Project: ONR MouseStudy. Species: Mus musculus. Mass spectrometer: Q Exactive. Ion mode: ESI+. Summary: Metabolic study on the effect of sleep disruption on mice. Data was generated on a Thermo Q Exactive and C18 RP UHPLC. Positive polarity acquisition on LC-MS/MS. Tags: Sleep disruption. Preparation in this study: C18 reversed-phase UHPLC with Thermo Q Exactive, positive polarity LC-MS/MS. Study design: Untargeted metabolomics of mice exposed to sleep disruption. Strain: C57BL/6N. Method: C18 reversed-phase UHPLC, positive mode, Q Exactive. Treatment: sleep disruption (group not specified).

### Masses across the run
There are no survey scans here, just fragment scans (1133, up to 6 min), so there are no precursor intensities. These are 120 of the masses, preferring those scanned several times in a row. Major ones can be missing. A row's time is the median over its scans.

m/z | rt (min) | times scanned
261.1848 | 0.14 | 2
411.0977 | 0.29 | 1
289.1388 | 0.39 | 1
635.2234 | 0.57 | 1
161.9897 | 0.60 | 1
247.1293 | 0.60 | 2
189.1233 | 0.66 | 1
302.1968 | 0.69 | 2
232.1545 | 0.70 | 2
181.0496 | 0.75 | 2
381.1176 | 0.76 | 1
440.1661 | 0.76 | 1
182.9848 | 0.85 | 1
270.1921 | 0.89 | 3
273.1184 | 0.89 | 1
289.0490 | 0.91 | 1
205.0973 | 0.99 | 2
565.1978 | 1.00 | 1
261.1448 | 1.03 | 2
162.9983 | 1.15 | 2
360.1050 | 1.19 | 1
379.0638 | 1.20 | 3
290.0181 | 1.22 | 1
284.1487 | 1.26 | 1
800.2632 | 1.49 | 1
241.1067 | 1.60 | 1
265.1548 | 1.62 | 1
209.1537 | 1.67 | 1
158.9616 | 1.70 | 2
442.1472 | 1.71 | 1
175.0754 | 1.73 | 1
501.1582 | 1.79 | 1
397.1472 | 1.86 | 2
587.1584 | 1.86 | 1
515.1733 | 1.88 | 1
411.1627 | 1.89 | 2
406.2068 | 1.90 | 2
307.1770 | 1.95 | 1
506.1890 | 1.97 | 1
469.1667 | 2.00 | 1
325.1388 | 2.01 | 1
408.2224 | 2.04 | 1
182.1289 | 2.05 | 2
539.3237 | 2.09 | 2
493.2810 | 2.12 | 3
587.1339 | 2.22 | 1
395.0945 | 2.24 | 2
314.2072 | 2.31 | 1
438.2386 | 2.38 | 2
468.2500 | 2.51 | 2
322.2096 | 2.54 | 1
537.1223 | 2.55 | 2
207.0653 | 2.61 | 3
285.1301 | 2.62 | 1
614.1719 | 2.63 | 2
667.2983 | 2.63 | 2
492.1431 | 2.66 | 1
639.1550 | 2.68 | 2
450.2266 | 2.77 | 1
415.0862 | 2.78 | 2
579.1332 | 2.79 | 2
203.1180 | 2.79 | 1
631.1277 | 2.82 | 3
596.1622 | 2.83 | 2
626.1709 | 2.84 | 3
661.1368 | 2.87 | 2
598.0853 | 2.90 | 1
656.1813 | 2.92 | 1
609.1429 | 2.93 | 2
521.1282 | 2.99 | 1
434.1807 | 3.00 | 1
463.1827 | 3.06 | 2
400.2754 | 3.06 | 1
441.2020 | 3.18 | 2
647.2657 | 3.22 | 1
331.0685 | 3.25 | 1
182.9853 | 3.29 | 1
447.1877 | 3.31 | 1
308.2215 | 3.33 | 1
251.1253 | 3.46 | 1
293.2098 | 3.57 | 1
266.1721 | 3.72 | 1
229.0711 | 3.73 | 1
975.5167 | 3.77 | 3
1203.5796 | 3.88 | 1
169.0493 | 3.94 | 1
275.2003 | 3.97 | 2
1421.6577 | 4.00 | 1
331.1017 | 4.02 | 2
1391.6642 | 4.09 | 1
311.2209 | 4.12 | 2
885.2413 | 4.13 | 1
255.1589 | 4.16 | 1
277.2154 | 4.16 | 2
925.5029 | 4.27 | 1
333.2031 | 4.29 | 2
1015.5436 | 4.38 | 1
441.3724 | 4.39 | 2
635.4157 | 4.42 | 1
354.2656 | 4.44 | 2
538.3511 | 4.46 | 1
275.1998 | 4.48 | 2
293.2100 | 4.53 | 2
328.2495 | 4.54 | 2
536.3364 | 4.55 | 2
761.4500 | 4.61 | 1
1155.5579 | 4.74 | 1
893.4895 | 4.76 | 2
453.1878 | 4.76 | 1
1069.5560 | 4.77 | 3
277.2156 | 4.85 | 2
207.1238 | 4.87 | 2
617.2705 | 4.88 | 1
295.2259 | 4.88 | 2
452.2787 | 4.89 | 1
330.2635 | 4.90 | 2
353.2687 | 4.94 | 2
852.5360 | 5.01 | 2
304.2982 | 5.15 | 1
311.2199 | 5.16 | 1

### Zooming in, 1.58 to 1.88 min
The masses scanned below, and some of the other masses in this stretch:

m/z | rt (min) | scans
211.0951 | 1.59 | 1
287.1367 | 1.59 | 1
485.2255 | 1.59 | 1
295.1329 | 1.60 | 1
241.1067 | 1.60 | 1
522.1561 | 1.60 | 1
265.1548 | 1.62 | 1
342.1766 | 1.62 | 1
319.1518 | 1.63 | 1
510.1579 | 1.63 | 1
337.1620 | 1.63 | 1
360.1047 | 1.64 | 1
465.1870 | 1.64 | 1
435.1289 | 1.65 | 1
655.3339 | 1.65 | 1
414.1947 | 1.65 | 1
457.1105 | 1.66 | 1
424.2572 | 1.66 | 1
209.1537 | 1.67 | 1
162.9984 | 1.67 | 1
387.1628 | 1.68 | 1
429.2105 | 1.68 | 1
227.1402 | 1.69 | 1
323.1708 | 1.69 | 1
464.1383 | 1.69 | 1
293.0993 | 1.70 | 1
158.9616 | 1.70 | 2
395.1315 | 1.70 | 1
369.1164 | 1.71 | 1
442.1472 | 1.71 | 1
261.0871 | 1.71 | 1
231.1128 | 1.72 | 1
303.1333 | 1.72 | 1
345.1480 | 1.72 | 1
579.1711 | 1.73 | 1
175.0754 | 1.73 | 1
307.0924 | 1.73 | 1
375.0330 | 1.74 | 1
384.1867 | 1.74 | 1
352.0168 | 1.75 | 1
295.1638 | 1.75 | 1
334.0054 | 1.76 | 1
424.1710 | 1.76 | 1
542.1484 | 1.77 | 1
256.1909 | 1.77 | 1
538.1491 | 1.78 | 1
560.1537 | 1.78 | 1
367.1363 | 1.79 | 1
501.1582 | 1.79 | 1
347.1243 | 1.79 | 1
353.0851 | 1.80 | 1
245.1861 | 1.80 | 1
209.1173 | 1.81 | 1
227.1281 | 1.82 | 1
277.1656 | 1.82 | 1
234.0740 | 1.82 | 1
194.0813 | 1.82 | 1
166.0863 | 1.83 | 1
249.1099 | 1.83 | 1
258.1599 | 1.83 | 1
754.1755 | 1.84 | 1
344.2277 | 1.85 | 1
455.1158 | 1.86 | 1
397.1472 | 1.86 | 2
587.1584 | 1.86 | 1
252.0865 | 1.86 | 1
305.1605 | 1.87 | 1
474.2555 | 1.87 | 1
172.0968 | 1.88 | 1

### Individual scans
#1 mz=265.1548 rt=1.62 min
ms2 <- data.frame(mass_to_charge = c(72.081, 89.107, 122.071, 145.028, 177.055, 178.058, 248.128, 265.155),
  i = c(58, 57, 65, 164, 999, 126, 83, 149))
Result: Level 2: Feruloylputrescine | C14H20N2O3 | [M+H]+ | COc1cc(C=CC(=O)NCCCCN)ccc1O A positional isomer or stereoisomer could give the same spectrum.
Peak assignments: 72.081 C4H10N+ (*CCCCN); 89.107 C4H13N2+ (*NCCCCN); 145.028 C9H5O2+; 177.055 C10H9O3+ feruloyl acylium; 248.128 C14H18NO3+ (NH3 lost); 265.155 precursor

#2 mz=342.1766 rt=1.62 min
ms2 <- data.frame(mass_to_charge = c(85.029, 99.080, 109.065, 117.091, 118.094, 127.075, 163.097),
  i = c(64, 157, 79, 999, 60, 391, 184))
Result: C13H28NO9+; most likely C13H24O9 as [M+NH4]+. No structure assigned. Likely class: Fatty Acyls.
Peak assignments: 85.029 C4H5O2+; 99.080 C6H11O+; 109.065 C7H9O+; 117.091 C6H13O2+; 127.075 C7H11O2+; 163.097 C7H15O4+

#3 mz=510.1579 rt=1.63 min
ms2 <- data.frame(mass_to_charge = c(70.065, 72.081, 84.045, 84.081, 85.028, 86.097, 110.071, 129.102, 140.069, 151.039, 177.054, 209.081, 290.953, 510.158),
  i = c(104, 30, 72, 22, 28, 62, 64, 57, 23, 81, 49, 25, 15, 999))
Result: Low-mass fragments fit 86.097 C5H12N+, 85.028 C4H5O2+, 84.081 C5H10N+, 84.045 C4H6NO+, 72.081 C4H10N+, 70.065 C4H8N+. No confident formula. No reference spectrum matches.

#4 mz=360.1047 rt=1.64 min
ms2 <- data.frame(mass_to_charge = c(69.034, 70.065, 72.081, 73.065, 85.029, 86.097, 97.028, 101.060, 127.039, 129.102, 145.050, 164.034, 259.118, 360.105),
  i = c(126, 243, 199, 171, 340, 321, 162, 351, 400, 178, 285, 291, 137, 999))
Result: Low-mass fragments fit 86.097 C5H12N+, 85.029 C4H5O2+, 73.065 C4H9O+, 72.081 C4H10N+, 70.065 C4H8N+, 69.034 C4H5O+. Candidate ion formulas, none certain: C16H19NNaO7+, score 0.16; C13H18N3O9+, score 0.13; C14H22N3O4S2+, score 0.12. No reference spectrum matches.

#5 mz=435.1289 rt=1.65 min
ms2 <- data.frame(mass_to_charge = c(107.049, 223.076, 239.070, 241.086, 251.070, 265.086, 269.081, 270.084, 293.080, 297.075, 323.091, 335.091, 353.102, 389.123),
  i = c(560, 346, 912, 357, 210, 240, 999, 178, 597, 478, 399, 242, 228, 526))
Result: C21H23O10+; most likely C21H22O10 as [M+H]+. No structure assigned.
Structure candidates for C21H22O10 [M+H]+, most likely first: O=C1c2ccc(O)c(C3OC(CO)C(O)C(O)C3O)c2OC1(O)Cc1ccc(O)cc1, p=0.24; something else, p=0.76
Peak assignments: 107.049 C7H7O+; 223.076 C15H11O2+; 239.070 C15H11O3+; 241.086 C15H13O3+; 251.070 C16H11O3+; 265.086 C17H13O3+; 269.081 C16H13O4+; 293.080 C18H13O4+; 297.075 C17H13O5+; 323.091 C19H15O5+; 335.091 C20H15O5+; 353.102 C20H17O6+; 389.123 C20H21O8+ (CH2O2 lost)

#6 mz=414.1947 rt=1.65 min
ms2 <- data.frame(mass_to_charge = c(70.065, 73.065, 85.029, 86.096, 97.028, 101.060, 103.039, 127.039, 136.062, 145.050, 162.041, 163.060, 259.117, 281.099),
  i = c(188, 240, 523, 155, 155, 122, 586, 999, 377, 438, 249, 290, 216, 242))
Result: C16H32NO11+; most likely C16H28O11 as [M+NH4]+. No structure assigned.
Peak assignments: 73.065 C4H9O+; 85.029 C4H5O2+; 97.028 C5H5O2+; 101.060 C5H9O2+; 103.039 C4H7O3+; 127.039 C6H7O3+; 145.050 C6H9O4+; 163.060 C6H11O5+

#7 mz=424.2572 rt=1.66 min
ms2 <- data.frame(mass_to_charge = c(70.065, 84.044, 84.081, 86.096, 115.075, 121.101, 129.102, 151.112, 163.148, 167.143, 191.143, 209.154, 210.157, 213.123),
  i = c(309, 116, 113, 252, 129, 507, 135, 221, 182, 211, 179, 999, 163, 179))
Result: Low-mass fragments fit 163.148 C12H19+, 121.101 C9H13+, 86.096 C5H12N+, 84.081 C5H10N+, 84.044 C4H6NO+, 70.065 C4H8N+. No confident formula. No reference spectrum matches.

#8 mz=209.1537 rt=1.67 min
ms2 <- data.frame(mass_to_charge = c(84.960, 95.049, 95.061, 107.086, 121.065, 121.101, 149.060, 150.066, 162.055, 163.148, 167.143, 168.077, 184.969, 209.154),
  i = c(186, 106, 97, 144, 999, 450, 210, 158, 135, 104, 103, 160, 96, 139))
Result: Composition C13H21O2+; not identified further.
Peak assignments: 95.049 C6H7O+; 107.086 C8H11+; 121.065 C8H9O+ (C5H12O lost); 121.101 C9H13+ (C4H8O2 lost); 163.148 C12H19+ (CH2O2 lost); 167.143 C11H19O+ (C2H2O lost); 209.154 precursor

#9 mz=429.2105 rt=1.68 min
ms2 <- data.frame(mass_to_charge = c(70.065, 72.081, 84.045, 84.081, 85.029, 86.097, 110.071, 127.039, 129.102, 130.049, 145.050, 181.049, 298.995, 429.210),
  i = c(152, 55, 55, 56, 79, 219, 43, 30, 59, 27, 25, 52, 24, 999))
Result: Tentatively Leu-Phe-Gln, CC(C)CC(N)C(=O)NC(Cc1ccccc1)C(=O)NC(CCC(N)=O)C(=O)O or a related isomer (C20H30N4O5, [M+Na]+). Likely class: Polypeptides. Another ion of the same compound would help confirm this.
Peak assignments: 70.065 C4H8N+; 72.081 C4H10N+; 84.045 C4H6NO+; 84.081 C5H10N+; 85.029 C4H5O2+; 86.097 C5H12N+; 110.071 C5H8N3+; 127.039 C6H7O3+; 129.102 C6H13N2O+; 130.049 C5H8NO3+; 145.050 C6H9O4+; 429.210 precursor

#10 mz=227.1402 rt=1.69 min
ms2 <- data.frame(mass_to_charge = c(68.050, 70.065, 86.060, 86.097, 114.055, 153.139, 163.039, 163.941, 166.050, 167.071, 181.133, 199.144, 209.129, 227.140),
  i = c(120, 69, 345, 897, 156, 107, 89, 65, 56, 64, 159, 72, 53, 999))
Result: C11H19N2O3+; most likely C11H18N2O3 as [M+H]+. No structure assigned. Likely class: Carboxylic acids and derivatives.
Structure candidates for C11H18N2O3 [M+H]+, most likely first: CC(C)CC1NC(=O)C2C(O)CCN2C1=O, p=0.27; cyclo(L-Leu-L-4-Hyp), CC(C)CC1NC(=O)C2CC(O)CN2C1=O, p=0.12; cyclo(2-Hydroxy-Pro-Leu), CC(C)CC1NC(=O)C2(O)CCCN2C1=O, p=0.09; CCC(C)C1NC(=O)C2C(O)CCN2C1=O, p=0.06; CC(C)CC1N=C(O)C2CCC(O)N2C1=O, p=0.06; something else, p=0.40
Peak assignments: 68.050 C4H6N+; 70.065 C4H8N+; 86.060 C4H8NO+; 86.097 C5H12N+; 114.055 C5H8NO2+; 153.139 C9H17N2+ (C2H2O3 lost); 167.071 C9H11O3+ (C2H8N2 lost); 181.133 C10H17N2O+ (CH2O2 lost); 199.144 C10H19N2O2+ (CO lost); 209.129 C11H17N2O2+ (H2O lost); 227.140 precursor

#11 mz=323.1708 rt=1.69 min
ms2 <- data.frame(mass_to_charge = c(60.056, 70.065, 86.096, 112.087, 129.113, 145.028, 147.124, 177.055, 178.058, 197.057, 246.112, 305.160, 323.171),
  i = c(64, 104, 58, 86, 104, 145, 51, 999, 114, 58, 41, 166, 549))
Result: C15H23N4O4+; most likely C15H22N4O4 as [M+H]+. No structure assigned. Likely class: Cinnamic acids and derivatives.
Structure candidates for C15H22N4O4 [M+H]+, most likely first: COc1cc(C=CC(=O)NCCC(O)CNC(=N)N)ccc1O (in silico), p=0.11; COc1cc(C=CC(=O)NCC(O)CCNC(=N)N)ccc1O (in silico), p=0.03; something else, p=0.86
Peak assignments: 70.065 C4H8N+; 86.096 C5H12N+; 112.087 C5H10N3+; 129.113 C5H13N4+; 145.028 C9H5O2+; 147.124 C5H15N4O+; 177.055 C10H9O3+; 197.057 C8H9N2O4+; 246.112 C14H16NO3+ (CH7N3O lost); 305.160 C15H21N4O3+ (H2O lost); 323.171 precursor

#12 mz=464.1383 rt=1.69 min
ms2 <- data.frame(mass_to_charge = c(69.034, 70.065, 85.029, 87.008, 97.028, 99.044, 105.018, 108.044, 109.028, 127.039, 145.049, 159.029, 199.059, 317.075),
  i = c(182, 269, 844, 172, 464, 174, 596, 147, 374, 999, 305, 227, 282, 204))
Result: Composition C18H26NO13+; not identified further. Likely class: Tannins.
Peak assignments: 69.034 C4H5O+; 85.029 C4H5O2+; 87.008 C3H3O3+; 97.028 C5H5O2+; 99.044 C5H7O2+; 105.018 C3H5O4+; 109.028 C6H5O2+; 127.039 C6H7O3+; 145.049 C6H9O4+; 159.029 C6H7O5+; 199.059 C9H11O5+; 317.075 C12H15NO9+•

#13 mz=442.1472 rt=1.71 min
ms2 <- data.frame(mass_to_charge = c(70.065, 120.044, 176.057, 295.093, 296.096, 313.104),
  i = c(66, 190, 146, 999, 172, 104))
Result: Level 2: folic acid | C19H19N7O6 | [M+H]+ | Nc1nc(=O)c2nc(CNc3ccc(C(=O)NC(CCC(=O)O)C(=O)O)cc3)cnc2[nH]1. Belongs to Organic acids and derivatives > Carboxylic acids and derivatives.
Peak assignments: 120.044 C7H6NO+; 176.057 C7H6N5O+ (*Cc1cnc2[nH]c(N)nc(=O)c2n1); 313.104 C14H13N6O3+

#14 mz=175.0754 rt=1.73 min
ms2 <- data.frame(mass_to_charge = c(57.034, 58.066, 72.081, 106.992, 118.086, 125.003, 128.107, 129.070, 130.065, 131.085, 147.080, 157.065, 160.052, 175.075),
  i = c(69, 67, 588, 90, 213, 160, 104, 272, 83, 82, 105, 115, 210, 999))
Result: C11H11O2+; most likely C11H10O2 as [M+H]+. No structure assigned.

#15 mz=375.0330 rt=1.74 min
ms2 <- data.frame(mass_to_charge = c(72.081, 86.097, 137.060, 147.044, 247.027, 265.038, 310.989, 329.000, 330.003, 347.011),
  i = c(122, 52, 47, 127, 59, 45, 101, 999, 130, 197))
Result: Low-mass fragments fit 86.097 C5H12N+, 72.081 C4H10N+. No confident formula. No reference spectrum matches.

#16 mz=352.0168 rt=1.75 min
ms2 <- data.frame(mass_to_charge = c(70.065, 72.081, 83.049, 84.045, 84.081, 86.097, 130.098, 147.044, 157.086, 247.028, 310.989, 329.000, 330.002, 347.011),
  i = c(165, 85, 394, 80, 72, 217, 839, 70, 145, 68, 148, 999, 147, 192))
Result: Low-mass fragments fit 86.097 C5H12N+, 84.081 C5H10N+, 84.045 C4H6NO+, 72.081 C4H10N+, 70.065 C4H8N+. No confident formula. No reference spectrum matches.

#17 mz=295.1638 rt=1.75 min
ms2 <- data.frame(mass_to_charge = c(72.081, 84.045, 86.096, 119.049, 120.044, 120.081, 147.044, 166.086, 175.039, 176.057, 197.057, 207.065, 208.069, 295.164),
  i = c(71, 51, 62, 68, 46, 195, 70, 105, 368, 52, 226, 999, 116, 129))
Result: Tentatively Sinapoylputrescine, COc1cc(C=CC(=O)NCCCCN)cc(OC)c1O (C15H22N2O4, [M+H]+). Likely class: Phenols.
Structure candidates for C15H22N2O4 [M+H]+, most likely first: Sinapoylputrescine, COc1cc(C=CC(=O)NCCCCN)cc(OC)c1O, p=0.70; something else, p=0.30
Peak assignments: 72.081 C4H10N+; 84.045 C4H6NO+; 86.096 C5H12N+; 119.049 C8H7O+; 120.044 C7H6NO+; 120.081 C8H10N+; 147.044 C9H7O2+; 166.086 C9H12NO2+; 207.065 C11H11O4+ (C4H12N2 lost); 295.164 precursor

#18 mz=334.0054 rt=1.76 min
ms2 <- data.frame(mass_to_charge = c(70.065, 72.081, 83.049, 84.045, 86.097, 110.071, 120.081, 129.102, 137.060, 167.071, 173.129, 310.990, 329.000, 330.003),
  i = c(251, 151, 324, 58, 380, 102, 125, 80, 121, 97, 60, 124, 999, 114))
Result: Low-mass fragments fit 120.081 C8H10N+, 86.097 C5H12N+, 84.045 C4H6NO+, 72.081 C4H10N+, 70.065 C4H8N+. No confident formula. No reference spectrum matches.

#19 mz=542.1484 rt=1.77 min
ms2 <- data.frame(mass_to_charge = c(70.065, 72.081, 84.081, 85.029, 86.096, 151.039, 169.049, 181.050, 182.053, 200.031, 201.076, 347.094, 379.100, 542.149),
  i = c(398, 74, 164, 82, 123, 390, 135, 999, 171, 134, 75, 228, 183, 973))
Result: Best ion formula, uncertain: C21H29NNaO14+. Another ion of the same compound would help confirm this.
Peak assignments: 70.065 C4H8N+; 72.081 C4H10N+; 84.081 C5H10N+; 85.029 C4H5O2+; 86.096 C5H12N+; 151.039 C8H7O3+; 169.049 C8H9O4+; 181.050 C9H9O4+; 200.031 C9H7NNaO3+; 201.076 C9H13O5+; 347.094 C12H20NaO10+; 542.149 precursor

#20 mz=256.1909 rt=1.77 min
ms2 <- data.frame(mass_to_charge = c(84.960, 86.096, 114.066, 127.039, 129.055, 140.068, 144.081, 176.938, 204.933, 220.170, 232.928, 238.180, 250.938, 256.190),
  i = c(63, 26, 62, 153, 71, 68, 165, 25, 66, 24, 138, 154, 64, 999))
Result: Composition C14H26NO3+; not identified further. This scan alone may not settle the call.

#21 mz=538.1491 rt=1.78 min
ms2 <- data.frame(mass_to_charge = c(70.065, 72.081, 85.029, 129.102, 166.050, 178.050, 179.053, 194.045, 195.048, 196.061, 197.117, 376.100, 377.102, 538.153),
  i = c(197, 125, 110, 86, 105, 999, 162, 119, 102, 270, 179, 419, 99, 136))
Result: Low-mass fragments fit 85.029 C4H5O2+, 72.081 C4H10N+, 70.065 C4H8N+. Candidate ion formulas, none certain: C23H28N3O10S+, score 0.11. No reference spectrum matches.

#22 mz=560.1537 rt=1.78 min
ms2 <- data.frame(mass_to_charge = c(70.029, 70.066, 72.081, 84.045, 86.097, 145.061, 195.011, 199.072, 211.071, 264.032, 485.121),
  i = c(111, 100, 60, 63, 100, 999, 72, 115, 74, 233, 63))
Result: Low-mass fragments fit 145.061 C5H9N2O3+, 86.097 C5H12N+, 84.045 C4H6NO+, 72.081 C4H10N+, 70.066 C4H8N+, 70.029 C3H4NO+. Candidate ion formulas, none certain: C22H30N3O12S+, score 0.21. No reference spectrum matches.

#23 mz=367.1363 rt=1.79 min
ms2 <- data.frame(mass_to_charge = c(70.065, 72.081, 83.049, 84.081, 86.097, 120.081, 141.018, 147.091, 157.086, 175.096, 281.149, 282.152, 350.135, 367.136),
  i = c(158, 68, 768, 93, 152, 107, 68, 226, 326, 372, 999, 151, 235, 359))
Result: Low-mass fragments fit 147.091 C9H11N2+, 120.081 C8H10N+, 86.097 C5H12N+, 84.081 C5H10N+, 72.081 C4H10N+, 70.065 C4H8N+. Candidate ion formulas, none certain: C14H19N6O6+, score 0.18. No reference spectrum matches.

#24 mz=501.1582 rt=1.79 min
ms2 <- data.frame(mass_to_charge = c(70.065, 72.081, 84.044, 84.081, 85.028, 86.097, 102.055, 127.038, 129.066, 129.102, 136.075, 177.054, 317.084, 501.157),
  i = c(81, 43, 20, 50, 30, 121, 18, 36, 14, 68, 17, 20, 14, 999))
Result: Mass differences fit C12H20O10 to 177.054. Low-mass fragments fit 102.055 C4H8NO2+, 86.097 C5H12N+, 85.028 C4H5O2+, 84.081 C5H10N+, 84.044 C4H6NO+, 72.081 C4H10N+, 70.065 C4H8N+. No confident formula. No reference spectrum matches.

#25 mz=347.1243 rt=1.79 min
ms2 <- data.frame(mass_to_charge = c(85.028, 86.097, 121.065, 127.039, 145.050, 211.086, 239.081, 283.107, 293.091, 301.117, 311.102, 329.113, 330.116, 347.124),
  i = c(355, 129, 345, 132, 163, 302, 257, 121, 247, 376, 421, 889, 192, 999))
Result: Best ion formula, uncertain: C17H19N2O6+.
Structure candidates for C17H18N2O6 [M+H]+, most likely first: O=C(O)c1cc2c([nH]c3ccccc32)c(C(O)CC(O)C(O)CO)n1 (in silico), p=0.11; something else, p=0.89
Peak assignments: 85.028 C4H5O2+; 86.097 C5H12N+; 121.065 C8H9O+; 127.039 C6H7O3+; 145.050 C6H9O4+; 211.086 C13H11N2O+; 239.081 C14H11N2O2+; 283.107 C16H15N2O3+ (CH2O2 + H2O lost); 293.091 C17H13N2O3+ (3 H2O lost); 301.117 C16H17N2O4+ (CH2O2 lost); 311.102 C17H15N2O4+ (2 H2O lost); 329.113 C17H17N2O5+ (H2O lost); 347.124 precursor

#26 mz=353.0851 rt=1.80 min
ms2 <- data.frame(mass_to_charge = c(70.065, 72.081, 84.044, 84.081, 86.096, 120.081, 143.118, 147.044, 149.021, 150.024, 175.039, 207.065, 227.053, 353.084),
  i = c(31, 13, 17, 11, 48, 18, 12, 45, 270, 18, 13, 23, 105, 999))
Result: Low-mass fragments fit 120.081 C8H10N+, 86.096 C5H12N+, 84.044 C4H6NO+, 70.065 C4H8N+. No confident formula. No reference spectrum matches.

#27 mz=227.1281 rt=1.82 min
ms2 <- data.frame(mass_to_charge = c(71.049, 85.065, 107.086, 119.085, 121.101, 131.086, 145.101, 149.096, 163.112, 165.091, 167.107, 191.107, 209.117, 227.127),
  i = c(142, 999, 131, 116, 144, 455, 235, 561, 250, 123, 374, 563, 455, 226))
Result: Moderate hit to 12-hydroxyjasmonic acid, O=C(O)CC1CCC(=O)C1CC=CCCO; C12H18O4 as [M+H]+. The formula is firmer than the structure.
Peak assignments: 71.049 C4H7O+; 85.065 C5H9O+; 119.085 C9H11+; 131.086 C10H11+; 145.101 C11H13+; 149.096 C10H13O+ (C2H6O3 lost); 163.112 C11H15O+ (CH2O2 + H2O lost); 165.091 C10H13O2+ (C2H6O2 lost); 167.107 C10H15O2+ (C2H4O2 lost); 191.107 C12H15O2+ (2 H2O lost); 209.117 C12H17O3+ (H2O lost); 227.127 precursor

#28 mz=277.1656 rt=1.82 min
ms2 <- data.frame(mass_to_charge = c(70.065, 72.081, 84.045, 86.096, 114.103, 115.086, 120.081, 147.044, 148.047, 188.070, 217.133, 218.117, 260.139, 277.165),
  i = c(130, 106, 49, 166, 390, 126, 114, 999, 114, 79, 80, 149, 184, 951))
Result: Likely Coumaroyl agmatine, NC(N)=NCCCCNC(=O)C=Cc1ccc(O)cc1 (C14H20N4O2, [M+H]+). Likely class: Cinnamic acids and derivatives.
Structure candidates for C14H20N4O2 [M+H]+, most likely first: Coumaroyl agmatine, NC(N)=NCCCCNC(=O)C=Cc1ccc(O)cc1, p=0.79; something else, p=0.21
Peak assignments: 70.065 C4H8N+; 72.081 C4H10N+; 84.045 C4H6NO+; 86.096 C5H12N+; 114.103 C5H12N3+ (*CCCCN=C(N)N); 115.086 C5H11N2O+; 120.081 C8H10N+; 147.044 C9H7O2+ coumaroyl acylium; 188.070 C11H10NO2+ (C3H11N3 lost); 217.133 C13H17N2O+ (CH4N2O lost); 218.117 C13H16NO2+ (*CCCCNC(=O)C=Cc1ccc(O)cc1); 260.139 C14H18N3O2+ (NH3 lost); 277.165 precursor

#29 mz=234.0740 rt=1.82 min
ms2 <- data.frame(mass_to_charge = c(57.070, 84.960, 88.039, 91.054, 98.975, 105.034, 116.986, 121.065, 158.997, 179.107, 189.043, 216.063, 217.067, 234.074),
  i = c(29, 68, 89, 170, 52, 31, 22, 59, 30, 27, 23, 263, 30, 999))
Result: Best ion formula, uncertain: C10H13NNaO4+. The call may need more than this one scan.
Peak assignments: 57.070 C4H9+; 88.039 C3H6NO2+; 91.054 C7H7+; 105.034 C7H5O+; 121.065 C8H9O+; 216.063 C10H11NNaO3+ (H2O lost); 234.074 precursor

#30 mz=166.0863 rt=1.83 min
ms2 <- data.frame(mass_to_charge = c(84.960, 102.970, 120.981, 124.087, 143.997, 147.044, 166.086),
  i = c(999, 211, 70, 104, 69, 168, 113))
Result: Composition C9H12NO2+; not identified further. Some main peaks are unassigned, so the spectrum may be mixed.

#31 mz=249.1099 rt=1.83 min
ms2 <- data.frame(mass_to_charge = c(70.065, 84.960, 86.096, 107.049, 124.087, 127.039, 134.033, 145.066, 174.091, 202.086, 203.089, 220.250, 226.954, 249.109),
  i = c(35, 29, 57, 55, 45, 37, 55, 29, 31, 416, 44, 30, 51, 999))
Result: Comes out with scan 27, and together they fit one molecule, C12H18O4, as [M+H]+ there and [M+Na]+ here. Without that clue: Low-mass fragments fit 127.039 C6H7O3+, 124.087 C6H10N3+, 86.096 C5H12N+, 70.065 C4H8N+. No confident formula. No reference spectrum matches.

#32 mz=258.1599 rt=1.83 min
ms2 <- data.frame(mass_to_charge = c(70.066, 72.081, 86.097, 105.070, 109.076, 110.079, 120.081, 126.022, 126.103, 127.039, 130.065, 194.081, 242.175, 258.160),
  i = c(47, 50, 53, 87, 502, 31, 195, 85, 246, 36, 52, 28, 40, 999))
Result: C15H20N3O+; most likely C15H19N3O as [M+H]+. No structure assigned.
Peak assignments: 70.066 C4H8N+; 72.081 C4H10N+; 86.097 C5H12N+; 105.070 C8H9+; 109.076 C6H9N2+; 120.081 C8H10N+; 126.103 C6H12N3+; 130.065 C9H8N+; 258.160 precursor

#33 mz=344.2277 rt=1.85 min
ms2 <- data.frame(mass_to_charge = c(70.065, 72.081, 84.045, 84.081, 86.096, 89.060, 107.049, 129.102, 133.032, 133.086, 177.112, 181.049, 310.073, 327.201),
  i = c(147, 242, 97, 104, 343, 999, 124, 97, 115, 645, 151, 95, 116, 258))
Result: Best ion formula, uncertain: C14H34NO8+.
Peak assignments: 89.060 C4H9O2+; 107.049 C7H7O+; 133.086 C6H13O3+; 177.112 C8H17O4+; 327.201 C14H31O8+ (NH3 lost)

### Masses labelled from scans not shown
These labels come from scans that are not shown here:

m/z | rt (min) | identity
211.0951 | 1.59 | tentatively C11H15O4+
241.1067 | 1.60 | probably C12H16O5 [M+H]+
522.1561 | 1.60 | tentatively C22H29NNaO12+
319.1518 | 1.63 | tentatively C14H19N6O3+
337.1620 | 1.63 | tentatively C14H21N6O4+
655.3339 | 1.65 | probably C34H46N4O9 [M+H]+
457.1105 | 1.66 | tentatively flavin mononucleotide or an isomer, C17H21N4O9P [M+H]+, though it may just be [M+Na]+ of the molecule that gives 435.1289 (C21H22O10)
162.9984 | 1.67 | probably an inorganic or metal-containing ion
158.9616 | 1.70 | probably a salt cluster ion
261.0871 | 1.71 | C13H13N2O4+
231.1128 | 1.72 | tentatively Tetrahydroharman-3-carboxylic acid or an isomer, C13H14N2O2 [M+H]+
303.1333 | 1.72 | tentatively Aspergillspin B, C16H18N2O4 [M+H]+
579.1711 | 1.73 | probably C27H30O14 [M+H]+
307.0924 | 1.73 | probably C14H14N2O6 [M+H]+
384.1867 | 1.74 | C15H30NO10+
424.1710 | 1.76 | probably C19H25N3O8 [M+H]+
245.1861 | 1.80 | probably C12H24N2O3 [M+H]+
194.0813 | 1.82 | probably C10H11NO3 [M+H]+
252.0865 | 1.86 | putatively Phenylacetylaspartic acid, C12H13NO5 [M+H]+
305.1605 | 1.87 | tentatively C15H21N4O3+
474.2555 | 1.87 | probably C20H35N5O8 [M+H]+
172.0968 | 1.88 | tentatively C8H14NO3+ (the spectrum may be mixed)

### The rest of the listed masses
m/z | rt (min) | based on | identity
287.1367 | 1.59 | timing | probably [M+Na]+ of the molecule that gives 265.1548 (putatively Feruloylputrescine)
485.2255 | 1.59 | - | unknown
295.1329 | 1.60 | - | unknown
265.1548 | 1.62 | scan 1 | putatively Feruloylputrescine, C14H20N2O3 [M+H]+
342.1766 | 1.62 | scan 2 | probably C13H24O9 [M+NH4]+
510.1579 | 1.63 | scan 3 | unknown
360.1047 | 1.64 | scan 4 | unknown
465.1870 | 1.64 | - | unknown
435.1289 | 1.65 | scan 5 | probably C21H22O10 [M+H]+
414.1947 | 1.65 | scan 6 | probably C16H28O11 [M+NH4]+
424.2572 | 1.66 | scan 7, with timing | probably [M+NH4]+ of the molecule that gives 429.2105 (tentatively Leu-Phe-Gln or an isomer)
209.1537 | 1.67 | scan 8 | C13H21O2+
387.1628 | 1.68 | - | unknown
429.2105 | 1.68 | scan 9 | tentatively Leu-Phe-Gln or an isomer, C20H30N4O5 [M+Na]+
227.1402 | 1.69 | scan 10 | probably C11H18N2O3 [M+H]+
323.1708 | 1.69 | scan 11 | probably C15H22N4O4 [M+H]+
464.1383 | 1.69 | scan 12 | C18H26NO13+
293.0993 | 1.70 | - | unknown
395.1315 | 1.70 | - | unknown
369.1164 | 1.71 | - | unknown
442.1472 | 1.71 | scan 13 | putatively folic acid, C19H19N7O6 [M+H]+
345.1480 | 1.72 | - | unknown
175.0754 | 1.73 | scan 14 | probably C11H10O2 [M+H]+
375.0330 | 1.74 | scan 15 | unknown
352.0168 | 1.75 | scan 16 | unknown
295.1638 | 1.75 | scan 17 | tentatively Sinapoylputrescine, C15H22N2O4 [M+H]+
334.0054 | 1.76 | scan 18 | unknown
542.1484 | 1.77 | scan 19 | tentatively C21H29NNaO14+
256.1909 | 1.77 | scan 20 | probably C14H26NO3+
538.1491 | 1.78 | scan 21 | unknown
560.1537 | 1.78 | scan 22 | unknown
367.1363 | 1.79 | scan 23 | unknown
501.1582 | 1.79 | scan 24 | unknown
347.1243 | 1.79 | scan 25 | tentatively C17H19N2O6+
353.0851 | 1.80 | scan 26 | unknown
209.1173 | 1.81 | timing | probably [M+H-H2O]+ of the molecule that gives 227.1281 (tentatively 12-hydroxyjasmonic acid or an isomer)
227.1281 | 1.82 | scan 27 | tentatively 12-hydroxyjasmonic acid or an isomer, C12H18O4 [M+H]+
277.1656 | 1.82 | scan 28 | likely Coumaroyl agmatine, C14H20N4O2 [M+H]+
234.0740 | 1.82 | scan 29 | tentatively C10H13NNaO4+
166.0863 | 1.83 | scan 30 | probably C9H12NO2+ (the spectrum may be mixed)
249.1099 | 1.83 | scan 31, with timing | probably [M+Na]+ of the molecule that gives 227.1281 (tentatively 12-hydroxyjasmonic acid or an isomer)
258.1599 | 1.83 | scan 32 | probably C15H19N3O [M+H]+
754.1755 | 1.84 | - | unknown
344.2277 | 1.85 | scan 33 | tentatively C14H34NO8+
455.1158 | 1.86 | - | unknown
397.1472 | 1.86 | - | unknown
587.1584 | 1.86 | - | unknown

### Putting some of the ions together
- At 1.62 min, 2 masses probably come from one molecule, putatively Feruloylputrescine (C14H20N2O3): 265.1548 [M+H]+ and 287.1367 [M+Na]+.
- At 1.68 min, 2 masses probably come from one molecule, tentatively Leu-Phe-Gln or an isomer (C20H30N4O5): 429.2105 [M+Na]+ and 424.2572 [M+NH4]+.
- At 1.82 min, 3 masses probably come from one molecule, tentatively 12-hydroxyjasmonic acid or an isomer (C12H18O4): 227.1281 [M+H]+, 249.1099 [M+Na]+ and 209.1173 [M+H-H2O]+.